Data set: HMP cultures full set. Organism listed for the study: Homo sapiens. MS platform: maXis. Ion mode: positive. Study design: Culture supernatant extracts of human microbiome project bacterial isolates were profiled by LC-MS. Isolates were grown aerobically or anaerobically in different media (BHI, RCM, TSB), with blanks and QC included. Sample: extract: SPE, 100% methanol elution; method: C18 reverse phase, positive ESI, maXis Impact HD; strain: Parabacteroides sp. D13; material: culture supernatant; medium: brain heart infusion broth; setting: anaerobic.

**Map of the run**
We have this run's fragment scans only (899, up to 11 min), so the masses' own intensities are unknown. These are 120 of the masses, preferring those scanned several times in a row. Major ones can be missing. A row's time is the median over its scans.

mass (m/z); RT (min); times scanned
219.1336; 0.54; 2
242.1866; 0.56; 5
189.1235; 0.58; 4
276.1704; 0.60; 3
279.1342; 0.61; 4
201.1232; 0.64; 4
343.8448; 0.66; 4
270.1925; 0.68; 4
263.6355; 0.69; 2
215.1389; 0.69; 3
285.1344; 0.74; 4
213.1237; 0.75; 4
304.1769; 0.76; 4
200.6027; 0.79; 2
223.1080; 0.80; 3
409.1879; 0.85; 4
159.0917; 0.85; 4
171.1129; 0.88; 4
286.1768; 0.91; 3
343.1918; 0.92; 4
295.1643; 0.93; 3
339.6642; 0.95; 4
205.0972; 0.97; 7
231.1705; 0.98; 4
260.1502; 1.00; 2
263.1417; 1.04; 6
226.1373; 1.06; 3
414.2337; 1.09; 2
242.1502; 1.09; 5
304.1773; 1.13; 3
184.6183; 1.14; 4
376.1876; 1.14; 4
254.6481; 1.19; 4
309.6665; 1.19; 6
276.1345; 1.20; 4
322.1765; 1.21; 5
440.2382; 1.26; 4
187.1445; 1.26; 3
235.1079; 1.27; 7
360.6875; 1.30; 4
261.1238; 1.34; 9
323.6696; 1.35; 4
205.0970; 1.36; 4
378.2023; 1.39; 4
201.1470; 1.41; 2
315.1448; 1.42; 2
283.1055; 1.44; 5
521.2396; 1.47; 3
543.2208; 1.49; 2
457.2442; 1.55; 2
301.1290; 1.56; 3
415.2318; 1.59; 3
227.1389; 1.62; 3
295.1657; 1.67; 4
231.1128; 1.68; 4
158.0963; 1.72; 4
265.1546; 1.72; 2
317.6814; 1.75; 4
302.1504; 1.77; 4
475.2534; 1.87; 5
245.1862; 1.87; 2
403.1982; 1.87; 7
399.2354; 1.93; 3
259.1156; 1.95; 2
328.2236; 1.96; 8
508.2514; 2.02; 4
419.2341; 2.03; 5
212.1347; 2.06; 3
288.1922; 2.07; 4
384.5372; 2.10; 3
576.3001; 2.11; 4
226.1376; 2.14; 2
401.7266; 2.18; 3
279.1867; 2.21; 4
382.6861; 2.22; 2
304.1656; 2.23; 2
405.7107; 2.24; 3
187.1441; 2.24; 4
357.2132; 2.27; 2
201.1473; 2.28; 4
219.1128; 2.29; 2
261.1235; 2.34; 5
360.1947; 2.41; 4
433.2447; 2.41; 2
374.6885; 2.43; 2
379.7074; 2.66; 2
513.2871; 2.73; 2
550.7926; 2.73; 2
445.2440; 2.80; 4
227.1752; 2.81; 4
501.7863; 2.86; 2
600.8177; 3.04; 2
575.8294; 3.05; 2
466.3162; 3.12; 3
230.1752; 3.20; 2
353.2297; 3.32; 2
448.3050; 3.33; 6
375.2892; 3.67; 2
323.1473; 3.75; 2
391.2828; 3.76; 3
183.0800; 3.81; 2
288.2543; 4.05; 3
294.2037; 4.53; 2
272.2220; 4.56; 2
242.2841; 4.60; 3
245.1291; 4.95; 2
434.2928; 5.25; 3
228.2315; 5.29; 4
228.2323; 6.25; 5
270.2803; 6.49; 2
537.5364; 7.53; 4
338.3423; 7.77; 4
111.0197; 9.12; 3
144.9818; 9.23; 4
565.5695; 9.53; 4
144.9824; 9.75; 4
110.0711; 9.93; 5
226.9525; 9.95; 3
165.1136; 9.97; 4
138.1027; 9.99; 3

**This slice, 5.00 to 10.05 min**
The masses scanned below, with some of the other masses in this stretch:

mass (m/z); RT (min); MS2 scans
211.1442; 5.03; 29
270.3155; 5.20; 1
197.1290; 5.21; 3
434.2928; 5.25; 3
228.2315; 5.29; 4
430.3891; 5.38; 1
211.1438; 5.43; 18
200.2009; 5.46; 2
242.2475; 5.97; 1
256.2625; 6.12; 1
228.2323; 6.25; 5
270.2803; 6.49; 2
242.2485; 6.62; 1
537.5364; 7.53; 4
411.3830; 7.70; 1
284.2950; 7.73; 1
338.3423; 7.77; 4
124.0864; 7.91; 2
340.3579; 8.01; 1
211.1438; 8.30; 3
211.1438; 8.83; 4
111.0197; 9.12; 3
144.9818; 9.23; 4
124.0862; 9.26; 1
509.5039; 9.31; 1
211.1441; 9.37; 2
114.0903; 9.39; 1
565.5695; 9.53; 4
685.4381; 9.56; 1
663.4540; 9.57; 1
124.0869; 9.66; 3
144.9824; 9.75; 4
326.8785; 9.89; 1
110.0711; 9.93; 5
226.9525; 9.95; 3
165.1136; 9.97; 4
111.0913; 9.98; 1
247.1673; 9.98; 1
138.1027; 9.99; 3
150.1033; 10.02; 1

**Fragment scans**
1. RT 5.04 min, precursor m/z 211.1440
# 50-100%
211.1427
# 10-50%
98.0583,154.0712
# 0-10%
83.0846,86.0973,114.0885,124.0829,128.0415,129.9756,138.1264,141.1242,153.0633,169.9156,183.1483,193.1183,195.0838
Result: Composition C11H19N2O2+; not identified further.

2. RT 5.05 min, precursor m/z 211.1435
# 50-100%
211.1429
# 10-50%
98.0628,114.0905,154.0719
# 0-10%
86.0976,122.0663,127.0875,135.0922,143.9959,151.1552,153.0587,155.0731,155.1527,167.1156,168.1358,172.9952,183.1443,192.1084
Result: [M+H]+ of C11H18N2O2; a weak lead is Cyclo(proline-leucine), CC(C)CC1NC(=O)C2CCCN2C1=O or something close to it.

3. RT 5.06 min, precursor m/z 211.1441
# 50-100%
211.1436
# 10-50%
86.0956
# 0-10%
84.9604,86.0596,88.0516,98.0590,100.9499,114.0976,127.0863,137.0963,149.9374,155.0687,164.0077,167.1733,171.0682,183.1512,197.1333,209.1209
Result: Composition C11H19N2O2+; not identified further.

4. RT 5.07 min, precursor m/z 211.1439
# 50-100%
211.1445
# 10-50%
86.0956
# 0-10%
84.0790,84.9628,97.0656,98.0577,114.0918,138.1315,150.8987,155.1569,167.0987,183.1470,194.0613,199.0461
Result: [M+H]+ of C11H18N2O2; a weak lead is Cyclo(proline-leucine), CC(C)CC1NC(=O)C2CCCN2C1=O or something close to it.

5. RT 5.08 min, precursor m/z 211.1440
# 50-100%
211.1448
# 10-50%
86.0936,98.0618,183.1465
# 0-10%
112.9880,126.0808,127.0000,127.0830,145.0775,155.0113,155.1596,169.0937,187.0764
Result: Composition C11H19N2O2+; not identified further.

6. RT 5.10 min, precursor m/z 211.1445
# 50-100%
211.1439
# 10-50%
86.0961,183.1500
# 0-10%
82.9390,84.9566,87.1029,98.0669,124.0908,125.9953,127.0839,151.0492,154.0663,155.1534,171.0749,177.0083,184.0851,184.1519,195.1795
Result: Tentative composition C11H19N2O2+.

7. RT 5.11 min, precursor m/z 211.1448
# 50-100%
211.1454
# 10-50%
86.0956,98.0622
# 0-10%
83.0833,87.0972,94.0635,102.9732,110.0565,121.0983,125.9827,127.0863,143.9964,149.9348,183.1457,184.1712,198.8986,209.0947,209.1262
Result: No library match. No formula scored well. Low-mass fragments fit 127.0863 C6H11N2O+, 86.0956 C5H12N+. Commonly read as 86.0956 (leucine or isoleucine immonium), though other structures fit.

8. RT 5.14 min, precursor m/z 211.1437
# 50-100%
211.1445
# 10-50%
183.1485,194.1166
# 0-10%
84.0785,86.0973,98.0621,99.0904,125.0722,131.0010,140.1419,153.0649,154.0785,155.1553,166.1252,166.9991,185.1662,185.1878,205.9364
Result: Composition C11H19N2O2+; not identified further.

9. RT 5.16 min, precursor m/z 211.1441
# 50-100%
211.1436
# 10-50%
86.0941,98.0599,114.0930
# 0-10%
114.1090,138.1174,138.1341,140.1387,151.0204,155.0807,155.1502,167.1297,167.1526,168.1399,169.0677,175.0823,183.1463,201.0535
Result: Tentative composition C11H19N2O2+.

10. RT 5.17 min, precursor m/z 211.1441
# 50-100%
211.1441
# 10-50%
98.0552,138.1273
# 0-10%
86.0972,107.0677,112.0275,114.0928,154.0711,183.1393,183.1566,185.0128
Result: [M+H]+ of C11H18N2O2; a weak lead is Cyclo(proline-leucine), CC(C)CC1NC(=O)C2CCCN2C1=O or something close to it.

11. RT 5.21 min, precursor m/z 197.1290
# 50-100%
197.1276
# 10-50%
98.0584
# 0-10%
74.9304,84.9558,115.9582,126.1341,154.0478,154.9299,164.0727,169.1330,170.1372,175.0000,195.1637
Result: Tentative composition C10H17N2O2+. This scan alone may not settle the call.

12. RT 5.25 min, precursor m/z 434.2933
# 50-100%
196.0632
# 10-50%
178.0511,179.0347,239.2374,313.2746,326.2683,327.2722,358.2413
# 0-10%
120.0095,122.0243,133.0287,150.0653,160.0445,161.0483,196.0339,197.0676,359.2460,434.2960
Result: [M+H]+ of C22H43NO5S; a weak lead is CCCCCCCCCCCCCCCC(=O)NC(CSCC(O)CO)C(=O)O or something close to it. Estimated probability 0.60.
Peak formulas, by exact mass: 133.0287 = C8H5O2+; 196.0632 = C6H14NO4S+; 239.2374 = C16H31O+; 326.2683 = C19H36NO3+; 358.2413 = C19H36NO3S+ (C3H8O2 lost); 434.2960 = C22H44NO5S+ (precursor)

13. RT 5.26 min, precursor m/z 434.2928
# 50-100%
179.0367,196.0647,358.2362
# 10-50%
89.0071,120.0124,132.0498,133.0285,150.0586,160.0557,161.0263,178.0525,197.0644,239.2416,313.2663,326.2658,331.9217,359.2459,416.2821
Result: Likely formula C22H43NO5S ([M+H]+, ion C22H44NO5S+).

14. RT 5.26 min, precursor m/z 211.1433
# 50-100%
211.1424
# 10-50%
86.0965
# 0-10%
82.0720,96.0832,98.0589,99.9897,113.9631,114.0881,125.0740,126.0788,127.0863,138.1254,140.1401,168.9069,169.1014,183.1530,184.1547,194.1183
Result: [M+H]+ of C11H18N2O2; a weak lead is Cyclo(proline-leucine), CC(C)CC1NC(=O)C2CCCN2C1=O or something close to it.

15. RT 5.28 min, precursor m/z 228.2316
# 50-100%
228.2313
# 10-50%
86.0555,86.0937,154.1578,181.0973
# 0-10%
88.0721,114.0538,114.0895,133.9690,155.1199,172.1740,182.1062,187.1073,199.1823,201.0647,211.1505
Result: Composition C14H30NO+; not identified further. This scan alone may not settle the call.

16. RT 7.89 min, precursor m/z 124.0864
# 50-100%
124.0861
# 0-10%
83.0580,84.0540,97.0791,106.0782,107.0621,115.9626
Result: Composition C6H10N3+; not identified further. This scan alone may not settle the call.

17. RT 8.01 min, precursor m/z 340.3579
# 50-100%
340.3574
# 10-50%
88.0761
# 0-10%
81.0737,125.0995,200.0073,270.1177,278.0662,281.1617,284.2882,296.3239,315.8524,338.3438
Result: Tentative composition C22H46NO+. This scan alone may not settle the call.

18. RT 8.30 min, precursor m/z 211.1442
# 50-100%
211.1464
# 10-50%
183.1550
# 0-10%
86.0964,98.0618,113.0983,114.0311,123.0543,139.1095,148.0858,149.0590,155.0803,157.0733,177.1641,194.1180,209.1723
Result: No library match. No formula scored well. Mass differences fit NH3 to 194.1180, C4H8 to 155.0803. Low-mass fragments fit 86.0964 C5H12N+. Commonly read as 86.0964 (leucine or isoleucine immonium), though other structures fit.

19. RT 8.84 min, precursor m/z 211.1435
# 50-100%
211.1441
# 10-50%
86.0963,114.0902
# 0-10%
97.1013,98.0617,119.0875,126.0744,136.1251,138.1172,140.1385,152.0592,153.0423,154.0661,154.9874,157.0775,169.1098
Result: Tentative composition C11H19N2O2+.

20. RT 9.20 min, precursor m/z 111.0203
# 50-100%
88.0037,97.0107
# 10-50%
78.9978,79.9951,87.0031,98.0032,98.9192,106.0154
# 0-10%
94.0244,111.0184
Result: Composition C2H8O3P+; not identified further. This scan alone may not settle the call. Much of the strong signal is not assigned to this ion.

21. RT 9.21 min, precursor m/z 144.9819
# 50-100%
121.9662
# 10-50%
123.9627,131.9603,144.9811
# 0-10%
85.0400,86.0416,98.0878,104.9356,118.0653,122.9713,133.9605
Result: Likely inorganic or metal-containing ion. Estimated probability 0.80.

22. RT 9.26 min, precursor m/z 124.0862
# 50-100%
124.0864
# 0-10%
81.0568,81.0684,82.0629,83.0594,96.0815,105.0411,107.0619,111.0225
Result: Composition C6H10N3+; not identified further. This scan alone may not settle the call.

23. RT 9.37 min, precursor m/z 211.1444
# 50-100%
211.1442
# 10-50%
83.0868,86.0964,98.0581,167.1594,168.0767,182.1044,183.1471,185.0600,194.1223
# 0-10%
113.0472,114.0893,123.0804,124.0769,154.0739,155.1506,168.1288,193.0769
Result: Composition C11H19N2O2+; not identified further.

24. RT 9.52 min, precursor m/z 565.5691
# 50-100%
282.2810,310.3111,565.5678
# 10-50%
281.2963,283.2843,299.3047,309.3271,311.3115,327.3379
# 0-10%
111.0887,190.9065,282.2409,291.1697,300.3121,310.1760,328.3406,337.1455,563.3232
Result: Composition C36H73N2O2+; not identified further. This scan alone may not settle the call.

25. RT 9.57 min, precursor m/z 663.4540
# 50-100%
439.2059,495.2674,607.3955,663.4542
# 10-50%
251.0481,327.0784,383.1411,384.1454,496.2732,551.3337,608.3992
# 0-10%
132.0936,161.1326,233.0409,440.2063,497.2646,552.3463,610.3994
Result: [M+H]+ of C42H63O4P, probably Tris(2,4-di-tert-butylphenyl)phosphate, CC(C)(C)c1ccc(OP(=O)(Oc2ccc(C(C)(C)C)cc2C(C)(C)C)Oc2ccc(C(C)(C)C)cc2C(C)(C)C)c(C(C)(C)C)c1.

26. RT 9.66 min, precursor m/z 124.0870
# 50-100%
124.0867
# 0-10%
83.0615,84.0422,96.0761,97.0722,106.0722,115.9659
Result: Tentative composition C6H10N3+.

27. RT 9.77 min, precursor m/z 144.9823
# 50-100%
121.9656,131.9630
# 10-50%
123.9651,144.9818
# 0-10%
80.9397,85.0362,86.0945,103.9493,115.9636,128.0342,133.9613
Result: Likely inorganic or metal-containing ion. Estimated probability 0.80.

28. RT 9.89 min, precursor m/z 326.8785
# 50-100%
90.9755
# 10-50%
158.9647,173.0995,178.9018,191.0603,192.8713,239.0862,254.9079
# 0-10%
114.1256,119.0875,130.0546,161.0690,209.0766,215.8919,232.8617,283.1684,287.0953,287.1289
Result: Reads as salt cluster ion (C2H4O4Cl2F3Na3K+). This scan alone may not settle the call. Estimated probability 0.93.

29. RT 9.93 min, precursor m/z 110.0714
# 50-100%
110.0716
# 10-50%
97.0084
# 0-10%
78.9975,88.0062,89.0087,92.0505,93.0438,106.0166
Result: Composition C5H8N3+; not identified further. This scan alone may not settle the call.

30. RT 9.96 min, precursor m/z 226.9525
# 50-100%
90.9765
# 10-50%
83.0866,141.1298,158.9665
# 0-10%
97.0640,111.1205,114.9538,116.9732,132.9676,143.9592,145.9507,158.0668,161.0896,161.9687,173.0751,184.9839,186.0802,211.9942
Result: Likely salt cluster ion. This scan alone may not settle the call. Estimated probability 0.95.

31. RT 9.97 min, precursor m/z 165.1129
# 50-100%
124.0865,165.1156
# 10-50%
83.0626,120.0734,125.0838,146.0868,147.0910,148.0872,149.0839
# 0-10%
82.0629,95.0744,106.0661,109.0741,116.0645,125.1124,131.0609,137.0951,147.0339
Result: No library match. No formula scored well. Low-mass fragments fit 124.0865 C6H10N3+.

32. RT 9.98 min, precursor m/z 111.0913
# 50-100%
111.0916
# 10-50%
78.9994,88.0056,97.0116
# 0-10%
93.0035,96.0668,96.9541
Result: Composition C6H11N2+; not identified further. This scan alone may not settle the call.

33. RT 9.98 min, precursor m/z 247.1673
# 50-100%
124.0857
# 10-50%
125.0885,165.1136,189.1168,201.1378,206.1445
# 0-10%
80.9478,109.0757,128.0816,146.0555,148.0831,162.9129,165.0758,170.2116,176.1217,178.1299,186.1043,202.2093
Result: Composition C12H19N6+; not identified further. This scan alone may not settle the call. Estimated probability 0.96.
Peak formulas, by exact mass: 109.0757 = C6H9N2+; 124.0857 = C6H10N3+; 165.1136 = C8H13N4+ (C4H6N2 lost)

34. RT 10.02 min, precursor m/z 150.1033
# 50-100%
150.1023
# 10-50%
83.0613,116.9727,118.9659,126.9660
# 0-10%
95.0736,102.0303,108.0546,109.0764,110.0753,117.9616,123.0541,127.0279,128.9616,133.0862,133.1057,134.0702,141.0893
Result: Composition C8H12N3+; not identified further. This scan alone may not settle the call.

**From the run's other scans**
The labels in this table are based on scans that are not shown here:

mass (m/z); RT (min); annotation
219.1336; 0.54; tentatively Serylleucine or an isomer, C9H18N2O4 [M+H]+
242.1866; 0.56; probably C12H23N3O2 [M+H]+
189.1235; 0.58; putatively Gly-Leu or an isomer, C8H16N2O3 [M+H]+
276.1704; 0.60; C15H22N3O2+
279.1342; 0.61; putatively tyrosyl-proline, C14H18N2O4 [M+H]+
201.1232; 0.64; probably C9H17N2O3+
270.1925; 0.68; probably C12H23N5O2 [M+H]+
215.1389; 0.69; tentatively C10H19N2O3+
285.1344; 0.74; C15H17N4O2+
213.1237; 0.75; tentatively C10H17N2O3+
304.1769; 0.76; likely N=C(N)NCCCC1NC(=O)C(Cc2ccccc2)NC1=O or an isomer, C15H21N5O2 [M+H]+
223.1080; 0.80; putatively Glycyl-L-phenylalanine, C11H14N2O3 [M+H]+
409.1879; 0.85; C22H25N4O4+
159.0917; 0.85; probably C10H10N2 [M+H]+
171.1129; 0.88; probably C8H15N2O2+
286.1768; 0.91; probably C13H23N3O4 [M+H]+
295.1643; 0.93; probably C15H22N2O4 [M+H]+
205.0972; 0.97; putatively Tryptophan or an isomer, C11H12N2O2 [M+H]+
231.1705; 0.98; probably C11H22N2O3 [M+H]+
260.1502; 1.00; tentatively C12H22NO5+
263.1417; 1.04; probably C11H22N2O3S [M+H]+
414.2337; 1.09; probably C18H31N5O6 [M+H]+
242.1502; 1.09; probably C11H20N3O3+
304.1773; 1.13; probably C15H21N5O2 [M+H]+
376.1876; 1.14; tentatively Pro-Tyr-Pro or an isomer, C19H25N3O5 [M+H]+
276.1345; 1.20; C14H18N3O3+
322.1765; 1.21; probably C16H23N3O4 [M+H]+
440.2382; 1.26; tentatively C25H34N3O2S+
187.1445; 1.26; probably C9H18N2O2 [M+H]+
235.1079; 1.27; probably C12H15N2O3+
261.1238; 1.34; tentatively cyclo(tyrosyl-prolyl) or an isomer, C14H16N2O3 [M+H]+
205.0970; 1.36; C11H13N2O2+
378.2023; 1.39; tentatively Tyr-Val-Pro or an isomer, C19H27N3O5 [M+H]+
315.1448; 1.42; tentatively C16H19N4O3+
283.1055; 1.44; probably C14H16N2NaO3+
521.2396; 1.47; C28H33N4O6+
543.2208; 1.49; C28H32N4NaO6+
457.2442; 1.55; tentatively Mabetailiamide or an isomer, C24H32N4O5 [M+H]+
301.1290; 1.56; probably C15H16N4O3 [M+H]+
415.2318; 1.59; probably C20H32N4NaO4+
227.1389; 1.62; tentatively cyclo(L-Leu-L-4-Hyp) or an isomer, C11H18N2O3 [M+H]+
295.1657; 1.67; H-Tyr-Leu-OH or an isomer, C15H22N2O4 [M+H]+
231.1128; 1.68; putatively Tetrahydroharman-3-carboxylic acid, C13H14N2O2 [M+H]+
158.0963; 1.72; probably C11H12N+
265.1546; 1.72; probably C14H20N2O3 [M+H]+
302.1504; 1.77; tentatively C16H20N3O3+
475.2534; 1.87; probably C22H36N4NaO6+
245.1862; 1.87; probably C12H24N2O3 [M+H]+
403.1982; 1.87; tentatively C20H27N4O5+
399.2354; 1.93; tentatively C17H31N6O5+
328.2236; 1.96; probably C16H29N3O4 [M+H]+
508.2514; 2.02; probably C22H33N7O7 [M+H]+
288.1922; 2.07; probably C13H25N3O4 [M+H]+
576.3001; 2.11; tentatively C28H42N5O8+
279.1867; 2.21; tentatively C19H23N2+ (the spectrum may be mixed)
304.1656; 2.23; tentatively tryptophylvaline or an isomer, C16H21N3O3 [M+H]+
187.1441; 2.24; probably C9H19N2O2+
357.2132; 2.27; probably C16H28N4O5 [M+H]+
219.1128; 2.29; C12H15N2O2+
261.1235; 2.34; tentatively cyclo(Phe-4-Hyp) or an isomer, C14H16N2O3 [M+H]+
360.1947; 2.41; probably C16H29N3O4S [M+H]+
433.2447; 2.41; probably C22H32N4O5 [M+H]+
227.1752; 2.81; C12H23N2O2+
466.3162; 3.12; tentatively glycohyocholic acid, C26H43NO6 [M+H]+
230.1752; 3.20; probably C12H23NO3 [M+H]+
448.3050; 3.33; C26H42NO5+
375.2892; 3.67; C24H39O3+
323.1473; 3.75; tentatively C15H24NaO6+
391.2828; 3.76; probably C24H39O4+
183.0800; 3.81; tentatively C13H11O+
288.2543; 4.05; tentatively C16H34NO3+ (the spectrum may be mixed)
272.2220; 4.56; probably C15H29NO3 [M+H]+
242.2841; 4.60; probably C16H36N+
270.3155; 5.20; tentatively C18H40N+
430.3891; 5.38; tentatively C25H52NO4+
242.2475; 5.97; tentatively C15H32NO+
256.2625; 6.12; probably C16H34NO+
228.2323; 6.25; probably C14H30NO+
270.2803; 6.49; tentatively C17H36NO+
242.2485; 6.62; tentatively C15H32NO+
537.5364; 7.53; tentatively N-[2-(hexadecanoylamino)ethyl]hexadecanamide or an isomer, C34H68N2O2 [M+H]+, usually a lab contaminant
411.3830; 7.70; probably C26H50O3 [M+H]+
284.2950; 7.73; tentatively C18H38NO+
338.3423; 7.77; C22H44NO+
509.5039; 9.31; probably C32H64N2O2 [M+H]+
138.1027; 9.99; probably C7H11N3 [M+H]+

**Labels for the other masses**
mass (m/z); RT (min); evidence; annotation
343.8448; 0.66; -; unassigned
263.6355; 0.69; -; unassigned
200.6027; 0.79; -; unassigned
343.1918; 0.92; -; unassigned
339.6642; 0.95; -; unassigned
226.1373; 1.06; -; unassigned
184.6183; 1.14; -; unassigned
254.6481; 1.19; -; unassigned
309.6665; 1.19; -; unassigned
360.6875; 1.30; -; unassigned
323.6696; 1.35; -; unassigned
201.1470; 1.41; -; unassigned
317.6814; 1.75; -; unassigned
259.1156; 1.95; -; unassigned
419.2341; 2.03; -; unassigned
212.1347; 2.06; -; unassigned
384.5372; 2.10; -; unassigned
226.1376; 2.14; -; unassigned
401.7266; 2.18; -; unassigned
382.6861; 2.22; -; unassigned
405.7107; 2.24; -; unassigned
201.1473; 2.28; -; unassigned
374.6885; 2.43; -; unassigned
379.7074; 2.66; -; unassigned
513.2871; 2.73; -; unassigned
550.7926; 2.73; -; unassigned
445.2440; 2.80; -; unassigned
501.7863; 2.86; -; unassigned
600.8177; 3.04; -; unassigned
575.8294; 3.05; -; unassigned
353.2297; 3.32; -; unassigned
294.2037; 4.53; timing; probably [M+Na]+ of the molecule that gives 272.2220 (C15H29NO3)
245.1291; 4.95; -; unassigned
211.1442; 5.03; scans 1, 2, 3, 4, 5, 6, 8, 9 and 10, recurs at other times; tentatively Cyclo(proline-leucine) or an isomer, C11H18N2O2 [M+H]+ (perhaps background, or a peak's tail)
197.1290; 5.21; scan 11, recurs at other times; tentatively C10H17N2O2+ (perhaps background, or a peak's tail)
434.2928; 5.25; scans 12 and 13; tentatively CCCCCCCCCCCCCCCC(=O)NC(CSCC(O)CO)C(=O)O or an isomer, C22H43NO5S [M+H]+
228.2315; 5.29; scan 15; probably C14H30NO+
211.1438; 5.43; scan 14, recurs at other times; tentatively Cyclo(proline-leucine) or an isomer, C11H18N2O2 [M+H]+ (perhaps background, or a peak's tail)
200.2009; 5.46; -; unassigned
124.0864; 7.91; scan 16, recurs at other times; probably C6H10N3+ (perhaps background, or a peak's tail)
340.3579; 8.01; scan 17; tentatively C22H46NO+
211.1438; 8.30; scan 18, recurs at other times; unassigned (perhaps background, or a peak's tail)
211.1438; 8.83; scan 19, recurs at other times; tentatively C11H19N2O2+ (perhaps background, or a peak's tail)
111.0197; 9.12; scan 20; probably C2H8O3P+ (the spectrum may be mixed)
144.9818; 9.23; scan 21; probably an inorganic or metal-containing ion
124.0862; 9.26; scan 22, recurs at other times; probably C6H10N3+ (perhaps background, or a peak's tail)
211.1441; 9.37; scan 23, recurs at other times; probably C11H19N2O2+ (perhaps background, or a peak's tail)
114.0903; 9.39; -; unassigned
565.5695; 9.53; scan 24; probably C36H73N2O2+
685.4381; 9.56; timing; probably [M+Na]+ of the molecule that gives 663.4540 (likely Tris(2,4-di-tert-butylphenyl)phosphate), usually a lab contaminant
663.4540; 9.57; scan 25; likely Tris(2,4-di-tert-butylphenyl)phosphate, C42H63O4P [M+H]+, usually a lab contaminant
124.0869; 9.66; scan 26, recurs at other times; tentatively C6H10N3+ (perhaps background, or a peak's tail)
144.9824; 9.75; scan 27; probably an inorganic or metal-containing ion
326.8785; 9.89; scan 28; probably a salt cluster ion
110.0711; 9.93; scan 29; probably C5H8N3+
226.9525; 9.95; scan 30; probably a salt cluster ion
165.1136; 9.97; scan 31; unassigned
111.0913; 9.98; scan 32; probably C6H11N2+
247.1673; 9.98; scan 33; probably C12H19N6+
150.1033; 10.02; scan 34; probably C8H12N3+

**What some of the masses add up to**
- At 4.56 min, 2 masses probably come from one molecule, C15H29NO3: 272.2220 [M+H]+ and 294.2037 [M+Na]+.
- At 9.57 min, 2 masses probably come from one molecule, likely Tris(2,4-di-tert-butylphenyl)phosphate (C42H63O4P), usually a lab contaminant: 663.4540 [M+H]+ and 685.4381 [M+Na]+.